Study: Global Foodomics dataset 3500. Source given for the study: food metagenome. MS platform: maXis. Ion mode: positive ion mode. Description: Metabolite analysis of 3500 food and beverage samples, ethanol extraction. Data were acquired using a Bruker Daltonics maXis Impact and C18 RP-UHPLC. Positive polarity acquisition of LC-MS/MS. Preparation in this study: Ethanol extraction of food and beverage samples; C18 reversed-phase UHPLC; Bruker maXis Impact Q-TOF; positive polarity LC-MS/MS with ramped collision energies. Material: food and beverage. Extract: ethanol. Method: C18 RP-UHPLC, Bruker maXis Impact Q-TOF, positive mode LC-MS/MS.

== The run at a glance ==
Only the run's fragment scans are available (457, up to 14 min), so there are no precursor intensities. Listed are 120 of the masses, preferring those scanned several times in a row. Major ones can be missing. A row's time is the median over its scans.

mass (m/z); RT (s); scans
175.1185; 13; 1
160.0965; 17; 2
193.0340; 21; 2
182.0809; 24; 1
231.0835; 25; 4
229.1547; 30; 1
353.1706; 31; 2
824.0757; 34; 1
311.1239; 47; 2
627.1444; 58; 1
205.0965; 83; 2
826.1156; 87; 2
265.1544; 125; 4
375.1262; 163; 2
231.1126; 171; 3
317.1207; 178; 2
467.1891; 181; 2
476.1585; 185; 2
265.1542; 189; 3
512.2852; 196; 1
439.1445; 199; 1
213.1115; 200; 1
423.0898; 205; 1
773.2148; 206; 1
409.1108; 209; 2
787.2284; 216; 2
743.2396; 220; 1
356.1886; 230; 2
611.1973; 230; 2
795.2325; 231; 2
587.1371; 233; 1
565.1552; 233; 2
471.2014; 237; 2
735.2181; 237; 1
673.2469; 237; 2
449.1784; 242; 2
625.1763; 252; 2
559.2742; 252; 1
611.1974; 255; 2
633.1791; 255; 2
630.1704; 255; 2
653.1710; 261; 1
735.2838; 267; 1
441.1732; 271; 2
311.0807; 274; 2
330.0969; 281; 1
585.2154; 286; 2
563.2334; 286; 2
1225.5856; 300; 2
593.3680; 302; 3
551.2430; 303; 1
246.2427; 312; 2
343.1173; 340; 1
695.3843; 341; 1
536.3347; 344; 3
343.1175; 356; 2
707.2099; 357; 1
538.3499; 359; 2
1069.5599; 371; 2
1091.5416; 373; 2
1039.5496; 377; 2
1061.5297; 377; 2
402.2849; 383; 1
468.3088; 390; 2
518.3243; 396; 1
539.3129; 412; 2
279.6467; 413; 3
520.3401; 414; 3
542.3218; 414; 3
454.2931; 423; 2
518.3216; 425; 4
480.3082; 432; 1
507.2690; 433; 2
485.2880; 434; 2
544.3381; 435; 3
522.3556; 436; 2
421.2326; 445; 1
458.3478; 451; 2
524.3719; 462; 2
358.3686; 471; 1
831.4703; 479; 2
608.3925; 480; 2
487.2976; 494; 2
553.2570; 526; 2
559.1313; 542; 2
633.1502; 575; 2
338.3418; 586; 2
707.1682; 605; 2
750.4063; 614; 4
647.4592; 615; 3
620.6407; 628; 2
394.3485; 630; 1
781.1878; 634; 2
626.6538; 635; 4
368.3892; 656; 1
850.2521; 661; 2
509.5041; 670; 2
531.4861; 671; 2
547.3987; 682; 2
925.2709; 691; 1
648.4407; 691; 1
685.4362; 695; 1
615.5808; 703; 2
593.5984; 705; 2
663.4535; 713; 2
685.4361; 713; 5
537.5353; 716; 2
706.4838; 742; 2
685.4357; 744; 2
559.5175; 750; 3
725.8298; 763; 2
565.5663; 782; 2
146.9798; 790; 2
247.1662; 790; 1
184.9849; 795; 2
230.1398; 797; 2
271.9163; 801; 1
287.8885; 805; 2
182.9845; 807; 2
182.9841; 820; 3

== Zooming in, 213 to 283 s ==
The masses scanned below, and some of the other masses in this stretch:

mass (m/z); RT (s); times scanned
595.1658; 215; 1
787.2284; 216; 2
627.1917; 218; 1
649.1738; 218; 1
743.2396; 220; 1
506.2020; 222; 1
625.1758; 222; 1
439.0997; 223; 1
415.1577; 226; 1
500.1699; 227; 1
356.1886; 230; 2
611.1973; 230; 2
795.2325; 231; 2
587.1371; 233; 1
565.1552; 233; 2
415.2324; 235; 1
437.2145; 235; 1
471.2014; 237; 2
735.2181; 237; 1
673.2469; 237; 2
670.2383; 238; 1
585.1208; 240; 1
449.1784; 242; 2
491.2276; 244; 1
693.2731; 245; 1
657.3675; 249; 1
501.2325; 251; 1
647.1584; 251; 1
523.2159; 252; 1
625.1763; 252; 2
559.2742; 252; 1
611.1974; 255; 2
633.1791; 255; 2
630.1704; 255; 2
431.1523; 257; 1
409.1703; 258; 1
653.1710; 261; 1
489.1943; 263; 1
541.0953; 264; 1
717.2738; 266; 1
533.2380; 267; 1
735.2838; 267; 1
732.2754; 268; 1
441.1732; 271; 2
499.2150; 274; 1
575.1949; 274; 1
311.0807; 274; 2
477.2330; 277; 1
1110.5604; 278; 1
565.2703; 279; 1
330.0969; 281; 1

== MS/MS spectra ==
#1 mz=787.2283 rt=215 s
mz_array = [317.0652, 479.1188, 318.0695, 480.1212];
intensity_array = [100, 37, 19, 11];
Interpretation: Ion formula C34H43O21+; adduct and structure open.
Chance of each structure: COc1cc(-c2oc3cc(OC4OC(COC5OC(C)C(O)C(O)C5O)C(O)C(O)C4O)cc(O)c3c(=O)c2OC2OC(CO)C(O)C(O)C2O)ccc1O as [M+H]+ (12%); COc1cc(-c2oc3cc(OC4OC(CO)C(O)C(O)C4O)cc(O)c3c(=O)c2OC2OC(COC3OC(C)C(O)C(O)C3O)C(O)C(O)C2O)ccc1O as [M+H]+ (8%); COc1ccc(-c2oc3cc(OC4OC(CO)C(O)C(O)C4O)cc(O)c3c(=O)c2OC2OC(COC3OC(C)C(O)C(O)C3O)C(O)C(O)C2O)cc1O as [M+H]+ (7%); COc1cc(-c2[o+]c3cc(O)cc(OC4OC(CO)C(O)C(O)C4O)c3cc2OC2OC(COC3OC(C)C(O)C(O)C3O)C(O)C(O)C2O)cc(O)c1O as [M]+ (7%); none of these (66%)
Peak formulas, by exact mass: 317.0652 = C16H13O7+; 479.1188 = C22H23O12+

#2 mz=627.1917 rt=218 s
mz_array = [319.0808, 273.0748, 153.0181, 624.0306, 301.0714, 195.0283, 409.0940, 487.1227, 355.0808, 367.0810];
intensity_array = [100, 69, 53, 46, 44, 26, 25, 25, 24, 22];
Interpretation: Likely formula C28H34O16 ([M+H]+, ion C28H35O16+). Class: Flavonoids.
Chance of each structure for C28H34O16 [M+H]+: COc1ccc(C2Oc3cc(OC4OC(CO)C(O)C(O)C4OC4OC(C)C(O)C(O)C4O)cc(O)c3C(=O)C2O)cc1O (8%); COc1cc(C2Oc3cc(O)cc(O)c3C(=O)C2OC2OC(COC3OC(C)C(O)C(O)C3O)C(O)C(O)C2O)ccc1O (3%); none of these (89%)
Peak formulas, by exact mass: 153.0181 = C7H5O4+; 195.0283 = C9H7O5+; 273.0748 = C15H13O5+; 301.0714 = C16H13O6+; 319.0808 = C16H15O7+; 355.0808 = C19H15O7+

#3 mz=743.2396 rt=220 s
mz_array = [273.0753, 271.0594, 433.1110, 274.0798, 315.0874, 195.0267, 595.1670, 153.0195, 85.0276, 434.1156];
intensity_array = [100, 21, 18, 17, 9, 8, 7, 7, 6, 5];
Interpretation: Likely formula C33H42O19 ([M+H]+, ion C33H43O19+). Class: Flavonoids.
Chance of each structure for C33H42O19 [M+H]+: CC1OC(OCC2OC(Oc3cc(O)c4c(c3)OC(c3ccc(OC5OC(CO)C(O)C(O)C5O)cc3)CC4=O)C(O)C(O)C2O)C(O)C(O)C1O (8%); CC1OC(OC2C(Oc3cc(O)c4c(c3)OC(c3ccc(O)cc3)CC4=O)OC(COC3OC(CO)C(O)C(O)C3O)C(O)C2O)C(O)C(O)C1O (in silico) (8%); CC1OC(OC2C(Oc3cc(O)c4c(c3)OC(c3ccc(O)cc3)CC4=O)OC(CO)C(O)C2O)C(O)C(O)C1OC1OC(CO)C(O)C(O)C1O (6%); CC1OC(OC2C(Oc3cc(O)c4c(c3)OC(c3ccc(OC5OC(CO)C(O)C(O)C5O)cc3)CC4=O)OC(CO)C(O)C2O)C(O)C(O)C1O (4%); none of these (74%)
Peak formulas, by exact mass: 85.0276 = C4H5O2+; 271.0594 = C15H11O5+; 273.0753 = C15H13O5+; 433.1110 = C21H21O10+; 595.1670 = C27H31O15+

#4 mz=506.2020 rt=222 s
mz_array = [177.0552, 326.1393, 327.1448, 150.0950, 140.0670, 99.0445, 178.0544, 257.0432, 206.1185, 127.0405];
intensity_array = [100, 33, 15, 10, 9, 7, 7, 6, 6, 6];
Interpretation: Likely formula C25H31NO10 ([M+H]+, ion C25H32NO10+). Class: Organooxygen compounds. A better scan would help confirm this.
Chance of each structure for C25H31NO10 [M+H]+: Cimicifugamide, COc1cc(CCNC(=O)C=Cc2ccc(OC3OC(CO)C(O)C(O)C3O)c(OC)c2)ccc1O (26%); COc1cc(C=CC(=O)NCCc2ccc(OC3OC(CO)C(O)C(O)C3O)c(OC)c2)ccc1O (in silico) (12%); none of these (62%)
Peak formulas, by exact mass: 99.0445 = C5H7O2+; 177.0552 = C10H9O3+; 257.0432 = C14H9O5+; 326.1393 = C19H20NO4+

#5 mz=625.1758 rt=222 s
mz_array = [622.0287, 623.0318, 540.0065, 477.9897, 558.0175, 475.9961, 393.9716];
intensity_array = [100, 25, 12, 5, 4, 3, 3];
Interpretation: Ion formula C28H33O16+; adduct and structure open. Much of the strong signal is not assigned to this ion.

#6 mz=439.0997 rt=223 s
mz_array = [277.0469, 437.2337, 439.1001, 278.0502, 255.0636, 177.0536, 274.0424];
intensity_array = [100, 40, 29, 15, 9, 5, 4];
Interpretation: Likely formula C21H20O9 ([M+Na]+, ion C21H20NaO9+).
Peak formulas, by exact mass: 177.0536 = C10H9O3+; 255.0636 = C15H11O4+; 277.0469 = C15H10NaO4+; 439.1001 = C21H20NaO9+ precursor

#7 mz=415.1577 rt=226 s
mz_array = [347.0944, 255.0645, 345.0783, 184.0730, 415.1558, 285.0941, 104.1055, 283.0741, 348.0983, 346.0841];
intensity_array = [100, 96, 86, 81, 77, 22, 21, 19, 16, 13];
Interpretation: Precursor loses C5H8 to 347.0944.

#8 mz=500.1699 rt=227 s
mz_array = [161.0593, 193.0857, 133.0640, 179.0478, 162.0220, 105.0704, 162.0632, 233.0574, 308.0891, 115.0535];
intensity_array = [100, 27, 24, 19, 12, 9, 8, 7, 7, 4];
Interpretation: [M+H]+ of C21H29N3O9S; a weak lead is S-sinapylglutathione, COc1cc(C=CCSCC(NC(=O)CCC(N)C(=O)O)C(=O)NCC(=O)O)cc(OC)c1O or something close to it.
Chance of each structure for C21H29N3O9S [M+H]+: S-sinapylglutathione, COc1cc(C=CCSCC(NC(=O)CCC(N)C(=O)O)C(=O)NCC(=O)O)cc(OC)c1O (43%); sinapyl-glutathione, COc1cc(C=CCNC(CCC(=O)NC(CS)C(=O)NCC(=O)O)C(=O)O)cc(OC)c1O (6%); none of these (51%)
Peak formulas, by exact mass: 105.0704 = C8H9+; 115.0535 = C9H7+; 133.0640 = C9H9O+; 161.0593 = C10H9O2+; 162.0220 = C5H8NO3S+; 179.0478 = C5H11N2O3S+; 193.0857 = C11H13O3+; 308.0891 = C10H18N3O6S+

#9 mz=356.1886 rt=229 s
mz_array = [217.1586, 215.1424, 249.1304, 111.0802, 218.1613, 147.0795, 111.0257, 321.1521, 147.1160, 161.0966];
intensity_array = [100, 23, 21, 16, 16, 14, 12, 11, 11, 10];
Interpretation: Ion formula C18H30NO4S+; adduct and structure open.
Peak formulas, by exact mass: 111.0257 = C6H7S+; 111.0802 = C7H11O+; 147.0795 = C10H11O+; 147.1160 = C11H15+; 161.0966 = C11H13O+; 215.1424 = C15H19O+; 217.1586 = C15H21O+; 249.1304 = C15H21OS+; 321.1521 = C18H25O3S+

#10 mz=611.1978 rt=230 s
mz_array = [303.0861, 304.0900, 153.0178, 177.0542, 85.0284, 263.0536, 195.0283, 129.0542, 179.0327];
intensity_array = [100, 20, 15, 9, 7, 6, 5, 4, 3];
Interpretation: [M+H]+ of C28H34O15; a weak lead is Hesperidin, COc1ccc(C2CC(=O)c3c(O)cc(OC4OC(COC5OC(C)C(O)C(O)C5O)C(O)C(O)C4O)cc3O2)cc1O or something close to it. Class: Flavonoids.
Peak formulas, by exact mass: 85.0284 = C4H5O2+; 129.0542 = C6H9O3+; 153.0178 = C7H5O4+; 177.0542 = C10H9O3+; 195.0283 = C9H7O5+; 263.0536 = C13H11O6+; 303.0861 = C16H15O6+

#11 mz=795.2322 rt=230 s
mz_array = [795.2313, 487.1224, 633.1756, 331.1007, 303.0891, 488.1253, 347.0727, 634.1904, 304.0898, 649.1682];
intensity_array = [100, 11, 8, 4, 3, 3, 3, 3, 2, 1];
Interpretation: [M+Na]+ of C34H44O20; a weak lead is COc1cc(C2CC(=O)c3c(O)cc(OC4OC(CO)C(O)C(O)C4O)cc3O2)ccc1OC1OC(COC2OC(C)C(O)C(O)C2O)C(O)C(O)C1O or something close to it. Class: Flavonoids.
Chance of each structure for C34H44O20 [M+Na]+: COc1cc(C2CC(=O)c3c(O)cc(OC4OC(CO)C(O)C(O)C4O)cc3O2)ccc1OC1OC(COC2OC(C)C(O)C(O)C2O)C(O)C(O)C1O (41%); COc1cc(C2Oc3cc(O)cc(OC4OC(CO)C(O)C(O)C4O)c3C=C2OC2OC(COC3OC(C)C(O)C(O)C3O)C(O)C(O)C2O)ccc1O (7%); none of these (52%)
Peak formulas, by exact mass: 304.0898 = C14H17NaO6+•; 347.0727 = C15H16NaO8+; 633.1756 = C28H34NaO15+; 795.2313 = C34H44NaO20+ precursor

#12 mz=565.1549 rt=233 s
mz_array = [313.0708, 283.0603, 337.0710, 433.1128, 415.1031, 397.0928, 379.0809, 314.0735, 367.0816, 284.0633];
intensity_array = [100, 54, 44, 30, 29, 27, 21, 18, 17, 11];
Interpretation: Likely formula C26H28O14 ([M+H]+, ion C26H29O14+).
Chance of each structure for C26H28O14 [M+H]+: O=c1cc(-c2ccc(O)cc2)oc2c(C3OC(CO)C(O)C(O)C3OC3OCC(O)C(O)C3O)c(O)cc(O)c12 (34%); Isovitexin 2''-O-arabinoside, O=c1cc(-c2ccc(O)cc2)oc2cc(O)c(C3OC(CO)C(O)C(O)C3OC3OCC(O)C(O)C3O)c(O)c12 (13%); none of these (53%)
Peak formulas, by exact mass: 283.0603 = C16H11O5+; 313.0708 = C17H13O6+; 337.0710 = C19H13O6+; 367.0816 = C20H15O7+; 397.0928 = C21H17O8+; 415.1031 = C21H19O9+; 433.1128 = C21H21O10+

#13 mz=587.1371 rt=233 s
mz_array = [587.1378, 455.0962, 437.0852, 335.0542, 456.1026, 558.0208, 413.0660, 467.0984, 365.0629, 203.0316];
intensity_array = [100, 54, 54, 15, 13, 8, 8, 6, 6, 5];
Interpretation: Appears at about the same time as scan 12, and together they fit one molecule, C26H28O14, as [M+H]+ there and [M+Na]+ here. [M+Na]+ of C26H28O14; probably Isovitexin 2''-O-arabinoside, O=c1cc(-c2ccc(O)cc2)oc2cc(O)c(C3OC(CO)C(O)C(O)C3OC3OCC(O)C(O)C3O)c(O)c12 or a near isomer.
Chance of each structure for C26H28O14 [M+Na]+: Isovitexin 2''-O-arabinoside, O=c1cc(-c2ccc(O)cc2)oc2cc(O)c(C3OC(CO)C(O)C(O)C3OC3OCC(O)C(O)C3O)c(O)c12 (6%); O=c1cc(-c2ccc(O)cc2)oc2c(C3OC(CO)C(O)C(O)C3OC3OC(CO)C(O)C3O)c(O)cc(O)c12 (5%); none of these (89%)
Peak formulas, by exact mass: 203.0316 = C9H8NaO4+; 335.0542 = C19H11O6+; 365.0629 = C18H14NaO7+; 413.0660 = C24H13O7+; 467.0984 = C24H19O10+; 587.1378 = C26H28NaO14+ precursor

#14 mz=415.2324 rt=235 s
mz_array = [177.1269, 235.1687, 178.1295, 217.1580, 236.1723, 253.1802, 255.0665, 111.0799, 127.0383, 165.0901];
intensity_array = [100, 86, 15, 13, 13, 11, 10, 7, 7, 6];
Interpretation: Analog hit: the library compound | CC(=O)CCC1=C(C)C(OC2OC(CO)C(O)C(O)C2O)C(O)CC1(C)C | [M+H-H2O]+ | delta +44.0262 | +C2H4O. That gives C21H35O8+. Treat the relationship as a lead only.
Peak formulas, by exact mass: 111.0799 = C7H11O+; 127.0383 = C6H7O3+; 177.1269 = C12H17O+; 217.1580 = C15H21O+; 235.1687 = C15H23O2+; 253.1802 = C15H25O3+

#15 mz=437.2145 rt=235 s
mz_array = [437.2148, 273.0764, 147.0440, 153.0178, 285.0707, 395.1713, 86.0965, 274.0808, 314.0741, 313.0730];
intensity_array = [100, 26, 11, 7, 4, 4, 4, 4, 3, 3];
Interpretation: Low-mass fragments fit 86.0965 C5H12N+.

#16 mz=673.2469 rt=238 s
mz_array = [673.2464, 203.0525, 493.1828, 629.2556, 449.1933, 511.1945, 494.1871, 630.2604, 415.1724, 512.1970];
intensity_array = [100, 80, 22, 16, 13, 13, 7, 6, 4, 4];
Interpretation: [M+Na]+ of C32H42O14; a weak lead is CC1(C)OC2CC(=O)OCC23C1CC(=O)C1(C)C3CCC(C)(C(OC2OC(CO)C(O)C(O)C2O)c2ccoc2)C12OC2C(=O)O or something close to it. Class: Prenol lipids.
Peak formulas, by exact mass: 203.0525 = C6H12NaO6+; 493.1828 = C26H30NaO8+; 629.2556 = C31H42NaO12+; 673.2464 = C32H42NaO14+ precursor

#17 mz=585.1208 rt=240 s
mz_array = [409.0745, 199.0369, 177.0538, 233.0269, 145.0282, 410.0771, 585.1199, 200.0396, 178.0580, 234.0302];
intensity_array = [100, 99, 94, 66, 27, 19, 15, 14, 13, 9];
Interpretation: Likely formula C26H26O14 ([M+Na]+, ion C26H26NaO14+). Class: Organooxygen compounds.
Chance of each structure for C26H26O14 [M+Na]+: COc1cc(C=CC(=O)OC(C(=O)O)C(O)C(OC(=O)C=Cc2ccc(O)c(OC)c2)C(O)C(=O)O)ccc1O (24%); COc1cc(C=CC(=O)OC(C(=O)O)C(O)C(O)C(OC(=O)C=Cc2ccc(O)c(OC)c2)C(=O)O)ccc1O (in silico) (14%); none of these (62%)
Peak formulas, by exact mass: 145.0282 = C9H5O2+; 177.0538 = C10H9O3+; 199.0369 = C10H8NaO3+; 233.0269 = C6H10NaO8+; 585.1199 = C26H26NaO14+ precursor

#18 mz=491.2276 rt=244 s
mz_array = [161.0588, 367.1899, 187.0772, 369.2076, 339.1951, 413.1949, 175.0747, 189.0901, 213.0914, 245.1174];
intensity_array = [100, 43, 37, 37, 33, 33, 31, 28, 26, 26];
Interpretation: Likely formula C26H34O9 ([M+H]+, ion C26H35O9+).
Chance of each structure for C26H34O9 [M+H]+: Deacetylnomilinic acid, CC(C)(O)C1CC(=O)C2(C)C(CCC3(C)C(c4ccoc4)OC(=O)C4OC432)C1(C)C(O)CC(=O)O (28%); none of these (72%)
Peak formulas, by exact mass: 161.0588 = C10H9O2+; 175.0747 = C11H11O2+; 189.0901 = C12H13O2+; 213.0914 = C14H13O2+; 245.1174 = C15H17O3+; 339.1951 = C22H27O3+; 367.1899 = C23H27O4+; 413.1949 = C24H29O6+

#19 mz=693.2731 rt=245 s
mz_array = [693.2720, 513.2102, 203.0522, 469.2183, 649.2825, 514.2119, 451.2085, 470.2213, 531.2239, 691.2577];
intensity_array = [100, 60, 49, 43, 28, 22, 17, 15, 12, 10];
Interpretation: [M+Na]+ of C32H46O15; a weak lead is CC(C)(O)C1CC(=O)C2(C)C(CCC(C)(C(OC3OC(CO)C(O)C(O)C3O)c3ccoc3)C23OC3C(=O)O)C1(C)C(O)CC(=O)O or something close to it.
Peak formulas, by exact mass: 203.0522 = C6H12NaO6+; 451.2085 = C25H32NaO6+; 469.2183 = C25H34NaO7+; 513.2102 = C26H34NaO9+; 649.2825 = C31H46NaO13+; 693.2720 = C32H46NaO15+ precursor

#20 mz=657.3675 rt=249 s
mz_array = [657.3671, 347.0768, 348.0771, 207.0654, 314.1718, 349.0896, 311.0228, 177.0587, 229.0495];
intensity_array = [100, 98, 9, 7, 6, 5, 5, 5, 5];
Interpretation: Ion formula probably C28H58NaO15+. This ion alone may not settle the call.

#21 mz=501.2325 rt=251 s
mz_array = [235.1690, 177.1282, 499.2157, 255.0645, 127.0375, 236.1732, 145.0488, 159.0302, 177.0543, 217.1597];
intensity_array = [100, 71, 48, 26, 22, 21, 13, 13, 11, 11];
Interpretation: Precursor loses C12H20O10 to 177.1282.

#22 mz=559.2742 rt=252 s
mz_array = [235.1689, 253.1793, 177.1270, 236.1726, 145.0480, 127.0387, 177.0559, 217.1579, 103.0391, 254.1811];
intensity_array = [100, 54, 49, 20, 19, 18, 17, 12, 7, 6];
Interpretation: Likely formula C27H42O12 ([M+H]+, ion C27H43O12+).
Peak formulas, by exact mass: 103.0391 = C4H7O3+; 127.0387 = C6H7O3+; 177.1270 = C12H17O+; 217.1579 = C15H21O+; 235.1689 = C15H23O2+; 253.1793 = C15H25O3+

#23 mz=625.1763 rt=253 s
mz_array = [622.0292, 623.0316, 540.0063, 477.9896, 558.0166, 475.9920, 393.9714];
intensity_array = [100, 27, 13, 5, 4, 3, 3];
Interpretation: Ion formula C28H33O16+; adduct and structure open. Much of the strong signal is not assigned to this ion.

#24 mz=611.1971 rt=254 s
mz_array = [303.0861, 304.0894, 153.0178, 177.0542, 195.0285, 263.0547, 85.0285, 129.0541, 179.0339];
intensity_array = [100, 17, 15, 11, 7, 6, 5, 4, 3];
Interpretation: [M+H]+ of C28H34O15; a weak lead is Hesperidin, COc1ccc(C2CC(=O)c3c(O)cc(OC4OC(COC5OC(C)C(O)C(O)C5O)C(O)C(O)C4O)cc3O2)cc1O or something close to it. Class: Flavonoids.
Peak formulas, by exact mass: 85.0285 = C4H5O2+; 129.0541 = C6H9O3+; 153.0178 = C7H5O4+; 177.0542 = C10H9O3+; 195.0285 = C9H7O5+; 263.0547 = C13H11O6+; 303.0861 = C16H15O6+

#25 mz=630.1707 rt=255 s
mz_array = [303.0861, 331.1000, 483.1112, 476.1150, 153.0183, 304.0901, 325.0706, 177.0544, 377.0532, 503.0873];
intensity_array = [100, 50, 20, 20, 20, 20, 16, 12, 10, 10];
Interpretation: No annotation.

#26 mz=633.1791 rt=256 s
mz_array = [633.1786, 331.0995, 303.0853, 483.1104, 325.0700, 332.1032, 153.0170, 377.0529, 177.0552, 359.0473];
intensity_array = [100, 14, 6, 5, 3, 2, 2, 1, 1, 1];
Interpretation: Elutes with scan 24, and together they fit one molecule, C28H34O15, as [M+H]+ there and [M+Na]+ here. Going by this scan only: [M+Na]+ of C28H34O15; probably Neohesperidin, COc1ccc(C2CC(=O)c3c(O)cc(OC4OC(CO)C(O)C(O)C4OC4OC(C)C(O)C(O)C4O)cc3O2)cc1O or a near isomer.
Chance of each structure for C28H34O15 [M+Na]+: Neohesperidin, COc1ccc(C2CC(=O)c3c(O)cc(OC4OC(CO)C(O)C(O)C4OC4OC(C)C(O)C(O)C4O)cc3O2)cc1O (9%); Hesperidin, COc1ccc(C2CC(=O)c3c(O)cc(OC4OC(COC5OC(C)C(O)C(O)C5O)C(O)C(O)C4O)cc3O2)cc1O (6%); COc1cc(C2CC(=O)c3c(O)cc(OC4OC(CO)C(O)C(O)C4OC4OC(C)C(O)C(O)C4O)cc3O2)ccc1O (6%); COc1ccc(C=CC(=O)c2c(O)cc(OC3OC(CO)C(O)C(O)C3OC3OC(C)C(O)C(O)C3O)cc2O)cc1O (6%); Clematin, COc1cc(C2CC(=O)c3c(O)cc(OC4OC(COC5OC(C)C(O)C(O)C5O)C(O)C(O)C4O)cc3O2)ccc1O (4%); none of these (69%)
Peak formulas, by exact mass: 153.0170 = C7H5O4+; 177.0552 = C10H9O3+; 303.0853 = C16H15O6+; 325.0700 = C18H13O6+; 331.0995 = C12H20NaO9+; 633.1786 = C28H34NaO15+ precursor

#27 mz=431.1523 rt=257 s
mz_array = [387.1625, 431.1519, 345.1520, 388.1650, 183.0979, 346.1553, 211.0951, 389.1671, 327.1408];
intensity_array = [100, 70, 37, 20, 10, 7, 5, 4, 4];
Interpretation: Likely formula C17H28O11 ([M+Na]+, ion C17H28NaO11+).
Peak formulas, by exact mass: 183.0979 = C8H16NaO3+; 211.0951 = C11H15O4+; 345.1520 = C14H26NaO8+; 387.1625 = C16H28NaO9+; 431.1519 = C17H28NaO11+ precursor

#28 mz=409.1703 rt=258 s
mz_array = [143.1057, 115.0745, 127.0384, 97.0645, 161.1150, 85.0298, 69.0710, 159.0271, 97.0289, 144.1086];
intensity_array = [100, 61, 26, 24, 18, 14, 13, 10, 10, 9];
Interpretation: Elutes with scan 27, and the two masses fit one molecule, C17H28O11, as [M+Na]+ there and [M+H]+ here. The ion is then C17H29O11+.
Peak formulas, by exact mass: 97.0289 = C5H5O2+; 97.0645 = C6H9O+; 115.0745 = C6H11O2+; 127.0384 = C6H7O3+; 143.1057 = C8H15O2+

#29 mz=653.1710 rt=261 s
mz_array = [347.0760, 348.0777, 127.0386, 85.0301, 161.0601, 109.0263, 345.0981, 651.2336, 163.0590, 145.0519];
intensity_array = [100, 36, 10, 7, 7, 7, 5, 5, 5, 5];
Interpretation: Likely formula C29H32O17 ([M+H]+, ion C29H33O17+).
Chance of each structure for C29H32O17 [M+H]+: COc1cc(-c2oc3c(OC)c(O)cc(O)c3c(=O)c2OC2OC(COC(=O)CC(C)(O)CC(=O)O)C(O)C(O)C2O)ccc1O (29%); COc1cc(-c2oc3cc(O)c(OC)c(O)c3c(=O)c2OC2OC(COC(=O)CC(C)(O)CC(=O)O)C(O)C(O)C2O)ccc1O (in silico) (7%); none of these (64%)
Peak formulas, by exact mass: 127.0386 = C6H7O3+; 161.0601 = C10H9O2+; 163.0590 = C6H11O5+; 347.0760 = C17H15O8+

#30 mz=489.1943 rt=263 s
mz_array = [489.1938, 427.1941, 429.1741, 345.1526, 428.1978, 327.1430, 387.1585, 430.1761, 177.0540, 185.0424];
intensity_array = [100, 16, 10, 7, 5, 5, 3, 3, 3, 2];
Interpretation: Likely formula C20H34O12 ([M+Na]+, ion C20H34NaO12+). Class: Saccharolipids.
Peak formulas, by exact mass: 177.0540 = C10H9O3+; 185.0424 = C6H10NaO5+; 327.1430 = C16H23O7+; 427.1941 = C19H32NaO9+; 489.1938 = C20H34NaO12+ precursor

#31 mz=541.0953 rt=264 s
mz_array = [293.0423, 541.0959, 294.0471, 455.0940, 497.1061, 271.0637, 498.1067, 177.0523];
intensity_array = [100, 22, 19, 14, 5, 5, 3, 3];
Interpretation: [M+Na]+ of C24H22O13; probably Malonylgenistin, O=C(O)CC(=O)OCC1OC(Oc2cc(O)c3c(=O)c(-c4ccc(O)cc4)coc3c2)C(O)C(O)C1O or a near isomer.
Chance of each structure for C24H22O13 [M+Na]+: Malonylgenistin, O=C(O)CC(=O)OCC1OC(Oc2cc(O)c3c(=O)c(-c4ccc(O)cc4)coc3c2)C(O)C(O)C1O (23%); O=C(O)CC(=O)OCC1OC(Oc2cc(O)c3c(=O)cc(-c4ccc(O)cc4)oc3c2)C(O)C(O)C1O (16%); none of these (61%)
Peak formulas, by exact mass: 293.0423 = C15H10NaO5+; 455.0940 = C21H20NaO10+; 497.1061 = C23H22NaO11+; 541.0959 = C24H22NaO13+ precursor

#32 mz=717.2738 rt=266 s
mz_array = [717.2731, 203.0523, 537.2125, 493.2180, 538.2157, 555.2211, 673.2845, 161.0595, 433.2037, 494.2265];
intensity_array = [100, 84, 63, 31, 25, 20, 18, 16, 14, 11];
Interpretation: Likely formula C34H46O15 ([M+Na]+, ion C34H46NaO15+).
Chance of each structure for C34H46O15 [M+Na]+: Nomilin glucoside, CC(=O)OC1CC(=O)OC(C)(C)C2CC(=O)C3(C)C(CCC(C)(C(OC4OC(CO)C(O)C(O)C4O)c4ccoc4)C34OC4C(=O)O)C12C (27%); none of these (73%)
Peak formulas, by exact mass: 161.0595 = C10H9O2+; 203.0523 = C6H12NaO6+; 433.2037 = C18H34NaO10+; 493.2180 = C27H34NaO7+; 537.2125 = C21H38NaO14+; 673.2845 = C33H46NaO13+; 717.2731 = C34H46NaO15+ precursor

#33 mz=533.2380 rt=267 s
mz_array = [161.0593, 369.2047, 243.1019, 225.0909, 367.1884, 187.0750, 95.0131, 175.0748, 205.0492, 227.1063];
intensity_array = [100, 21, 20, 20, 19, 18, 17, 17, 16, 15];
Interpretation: Likely formula C28H36O10 ([M+H]+, ion C28H37O10+).
Chance of each structure for C28H36O10 [M+H]+: Nomilinic acid, CC(=O)OC(CC(=O)O)C1(C)C(C(C)(C)O)CC(=O)C2(C)C1CCC1(C)C(c3ccoc3)OC(=O)C3OC312 (48%); CC(=O)OC(C)(C)C1C(=O)CC2(C)C(CCC3(C)C(c4ccoc4)OC(=O)C4OC432)C1(C)C(O)CC(=O)O (6%); CC(=O)OC1CC2C(C)(C)OC(=O)CC(O)C2(C)C2C(O)CC3(C)C(c4ccoc4)OC(=O)C4OC43C12C (5%); none of these (41%)
Peak formulas, by exact mass: 95.0131 = C5H3O2+; 161.0593 = C10H9O2+; 175.0748 = C11H11O2+; 187.0750 = C12H11O2+; 205.0492 = C11H9O4+; 225.0909 = C15H13O2+; 227.1063 = C15H15O2+; 243.1019 = C15H15O3+; 367.1884 = C23H27O4+; 369.2047 = C23H29O4+

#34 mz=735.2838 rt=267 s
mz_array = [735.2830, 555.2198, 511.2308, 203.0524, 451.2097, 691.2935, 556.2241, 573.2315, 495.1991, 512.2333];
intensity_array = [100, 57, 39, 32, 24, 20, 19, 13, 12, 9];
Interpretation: [M+Na]+ of C34H48O16; a weak lead is Nomilinic acid glycoside, CC(=O)OC(CC(=O)O)C1(C)C(C(C)(C)O)CC(=O)C2(C)C1CCC(C)(C(OC1OC(CO)C(O)C(O)C1O)c1ccoc1)C21OC1C(=O)O or something close to it.
Chance of each structure for C34H48O16 [M+Na]+: Nomilinic acid glycoside, CC(=O)OC(CC(=O)O)C1(C)C(C(C)(C)O)CC(=O)C2(C)C1CCC(C)(C(OC1OC(CO)C(O)C(O)C1O)c1ccoc1)C21OC1C(=O)O (15%); none of these (85%)
Peak formulas, by exact mass: 203.0524 = C6H12NaO6+; 495.1991 = C26H32NaO8+; 555.2198 = C28H36NaO10+; 691.2935 = C33H48NaO14+; 735.2830 = C34H48NaO16+ precursor

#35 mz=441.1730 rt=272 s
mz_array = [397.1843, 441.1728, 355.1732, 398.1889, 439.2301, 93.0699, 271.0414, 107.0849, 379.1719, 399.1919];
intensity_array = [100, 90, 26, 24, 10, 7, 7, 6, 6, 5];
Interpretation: Likely formula C19H30O10 ([M+Na]+, ion C19H30NaO10+).
Peak formulas, by exact mass: 93.0699 = C7H9+; 107.0849 = C8H11+; 271.0414 = C9H12NaO8+; 355.1732 = C16H28NaO7+; 379.1719 = C18H28NaO7+; 397.1843 = C18H30NaO8+; 441.1728 = C19H30NaO10+ precursor

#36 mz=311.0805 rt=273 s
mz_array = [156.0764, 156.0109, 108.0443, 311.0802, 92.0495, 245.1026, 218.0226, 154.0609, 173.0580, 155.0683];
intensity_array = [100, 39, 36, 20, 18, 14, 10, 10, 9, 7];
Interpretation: [M+H]+ of C12H14N4O4S, probably Sulfadimethoxine, COc1cc(NS(=O)(=O)c2ccc(N)cc2)nc(OC)n1.
Chance of each structure for C12H14N4O4S [M+H]+: Sulfadimethoxine, COc1cc(NS(=O)(=O)c2ccc(N)cc2)nc(OC)n1 (79%); sulphamoprine, COc1cc(OC)nc(NS(=O)(=O)c2ccc(N)cc2)n1 (9%); Sulfadoxine, COc1ncnc(NS(=O)(=O)c2ccc(N)cc2)c1OC (5%); none of these (7%)
Peak formulas, by exact mass: 92.0495 = C6H6N+; 108.0443 = C6H6NO+; 154.0609 = C6H8N3O2+; 156.0109 = C6H6NO2S+; 156.0764 = C6H10N3O2+; 218.0226 = C6H8N3O4S+; 245.1026 = C12H13N4O2+; 311.0802 = C12H15N4O4S+ precursor

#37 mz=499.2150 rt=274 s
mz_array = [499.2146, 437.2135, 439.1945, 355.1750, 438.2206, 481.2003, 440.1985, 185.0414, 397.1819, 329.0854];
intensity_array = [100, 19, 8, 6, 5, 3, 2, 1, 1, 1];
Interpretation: Likely formula C22H36O11 ([M+Na]+, ion C22H36NaO11+). Class: Saccharolipids.
Chance of each structure for C22H36O11 [M+Na]+: CC(O)(CC(=O)O)CC(=O)OCC1OC(OC2CC3C(O)CC2(C)C3(C)C)C(O)C(O)C1O (21%); none of these (79%)
Peak formulas, by exact mass: 185.0414 = C6H10NaO5+; 329.0854 = C14H17O9+; 355.1750 = C18H27O7+; 397.1819 = C18H30NaO8+; 437.2135 = C21H34NaO8+; 438.2206 = C21H35NaO8+•; 499.2146 = C22H36NaO11+ precursor

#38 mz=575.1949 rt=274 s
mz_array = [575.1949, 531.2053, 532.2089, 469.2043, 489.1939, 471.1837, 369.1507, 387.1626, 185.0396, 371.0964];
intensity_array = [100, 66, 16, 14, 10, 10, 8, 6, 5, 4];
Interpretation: Likely formula C23H36O15 ([M+Na]+, ion C23H36NaO15+).
Peak formulas, by exact mass: 369.1507 = C16H26NaO8+; 371.0964 = C16H19O10+; 469.2043 = C21H34NaO10+; 489.1939 = C20H34NaO12+; 531.2053 = C22H36NaO13+; 575.1949 = C23H36NaO15+ precursor

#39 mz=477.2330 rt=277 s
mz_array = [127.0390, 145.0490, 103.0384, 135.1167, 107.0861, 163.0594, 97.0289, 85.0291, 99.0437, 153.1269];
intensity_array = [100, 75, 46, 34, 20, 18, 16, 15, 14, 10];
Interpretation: Appears at about the same time as scan 37, and the two masses fit one molecule, C22H36O11, as [M+Na]+ there and [M+H]+ here. The ion is then C22H37O11+.
Peak formulas, by exact mass: 85.0291 = C4H5O2+; 97.0289 = C5H5O2+; 99.0437 = C5H7O2+; 103.0384 = C4H7O3+; 107.0861 = C8H11+; 127.0390 = C6H7O3+; 135.1167 = C10H15+; 145.0490 = C6H9O4+; 153.1269 = C10H17O+; 163.0594 = C6H11O5+

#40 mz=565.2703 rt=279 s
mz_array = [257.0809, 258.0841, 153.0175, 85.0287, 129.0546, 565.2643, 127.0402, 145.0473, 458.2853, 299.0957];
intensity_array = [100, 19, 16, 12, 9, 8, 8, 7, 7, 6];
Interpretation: Low-mass fragments fit 129.0546 C6H9O3+, 85.0287 C4H5O2+.

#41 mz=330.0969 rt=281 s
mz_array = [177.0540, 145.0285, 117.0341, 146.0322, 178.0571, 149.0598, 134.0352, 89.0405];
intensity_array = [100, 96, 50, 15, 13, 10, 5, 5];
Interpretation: Ion formula C17H16NO6+; adduct and structure open. Class: Cinnamic acids and derivatives.
Peak formulas, by exact mass: 117.0341 = C8H5O+; 145.0285 = C9H5O2+; 149.0598 = C9H9O2+; 177.0540 = C10H9O3+

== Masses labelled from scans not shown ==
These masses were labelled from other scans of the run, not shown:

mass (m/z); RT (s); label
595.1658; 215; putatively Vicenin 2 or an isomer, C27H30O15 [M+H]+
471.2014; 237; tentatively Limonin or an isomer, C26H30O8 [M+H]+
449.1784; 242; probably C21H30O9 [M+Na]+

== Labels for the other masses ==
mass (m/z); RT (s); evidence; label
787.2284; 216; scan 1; C34H43O21+
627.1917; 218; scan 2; probably C28H34O16 [M+H]+
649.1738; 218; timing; probably [M+Na]+ of the molecule that gives 627.1917 (C28H34O16)
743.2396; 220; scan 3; probably C33H42O19 [M+H]+
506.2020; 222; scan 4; probably C25H31NO10 [M+H]+
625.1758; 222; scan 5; probably C28H33O16+ (the spectrum may be mixed)
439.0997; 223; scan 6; probably C21H20O9 [M+Na]+
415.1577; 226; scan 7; unassigned
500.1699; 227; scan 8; tentatively S-sinapylglutathione or an isomer, C21H29N3O9S [M+H]+
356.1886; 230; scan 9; C18H30NO4S+
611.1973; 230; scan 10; tentatively Hesperidin or an isomer, C28H34O15 [M+H]+
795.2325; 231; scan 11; tentatively COc1cc(C2CC(=O)c3c(O)cc(OC4OC(CO)C(O)C(O)C4O)cc3O2)ccc1OC1OC(COC2OC(C)C(O)C(O)C2O)C(O)C(O)C1O or an isomer, C34H44O20 [M+Na]+
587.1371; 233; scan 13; likely Isovitexin 2''-O-arabinoside or an isomer, C26H28O14 [M+Na]+
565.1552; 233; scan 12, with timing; probably [M+H]+ of the molecule that gives 587.1371 (likely Isovitexin 2''-O-arabinoside or an isomer)
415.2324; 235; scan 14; C21H35O8+
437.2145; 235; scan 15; unassigned
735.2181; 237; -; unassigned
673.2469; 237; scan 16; tentatively CC1(C)OC2CC(=O)OCC23C1CC(=O)C1(C)C3CCC(C)(C(OC2OC(CO)C(O)C(O)C2O)c2ccoc2)C12OC2C(=O)O or an isomer, C32H42O14 [M+Na]+
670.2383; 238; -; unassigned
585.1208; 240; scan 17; probably C26H26O14 [M+Na]+
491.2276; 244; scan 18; probably C26H34O9 [M+H]+
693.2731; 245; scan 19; tentatively CC(C)(O)C1CC(=O)C2(C)C(CCC(C)(C(OC3OC(CO)C(O)C(O)C3O)c3ccoc3)C23OC3C(=O)O)C1(C)C(O)CC(=O)O or an isomer, C32H46O15 [M+Na]+
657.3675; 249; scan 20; tentatively C28H58NaO15+
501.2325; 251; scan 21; unassigned
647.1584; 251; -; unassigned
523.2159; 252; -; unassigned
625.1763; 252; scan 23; probably C28H33O16+ (the spectrum may be mixed)
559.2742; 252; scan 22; probably C27H42O12 [M+H]+
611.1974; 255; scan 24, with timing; tentatively Hesperidin or an isomer, C28H34O15 [M+H]+, though it may just be [M+H]+ of the molecule that gives 633.1791 (likely Neohesperidin or an isomer)
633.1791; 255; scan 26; likely Neohesperidin or an isomer, C28H34O15 [M+Na]+
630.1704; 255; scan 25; unassigned
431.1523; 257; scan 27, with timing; probably [M+Na]+ of the molecule that gives 409.1703 (C17H28O11)
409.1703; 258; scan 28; probably C17H28O11 [M+H]+
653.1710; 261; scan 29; probably C29H32O17 [M+H]+
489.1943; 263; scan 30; probably C20H34O12 [M+Na]+
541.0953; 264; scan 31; likely Malonylgenistin or an isomer, C24H22O13 [M+Na]+
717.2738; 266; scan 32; probably C34H46O15 [M+Na]+
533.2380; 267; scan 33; probably C28H36O10 [M+H]+
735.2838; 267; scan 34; tentatively Nomilinic acid glycoside or an isomer, C34H48O16 [M+Na]+
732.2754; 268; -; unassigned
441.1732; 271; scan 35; probably C19H30O10 [M+Na]+
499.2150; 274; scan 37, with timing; probably [M+Na]+ of the molecule that gives 477.2330 (C22H36O11)
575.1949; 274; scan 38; probably C23H36O15 [M+Na]+
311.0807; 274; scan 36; likely Sulfadimethoxine, C12H14N4O4S [M+H]+, often an added standard
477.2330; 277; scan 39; probably C22H36O11 [M+H]+
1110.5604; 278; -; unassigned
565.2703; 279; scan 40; unassigned
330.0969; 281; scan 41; C17H16NO6+

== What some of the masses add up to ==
- At 218 s, 2 masses probably come from one molecule, C28H34O16: 627.1917 [M+H]+ and 649.1738 [M+Na]+.
- At 233 s, 2 masses probably come from one molecule, likely Isovitexin 2''-O-arabinoside or an isomer (C26H28O14): 587.1371 [M+Na]+ and 565.1552 [M+H]+.
- At 258 s, 2 masses probably come from one molecule, C17H28O11: 409.1703 [M+H]+ and 431.1523 [M+Na]+.
- At 277 s, 2 masses probably come from one molecule, C22H36O11: 477.2330 [M+H]+ and 499.2150 [M+Na]+.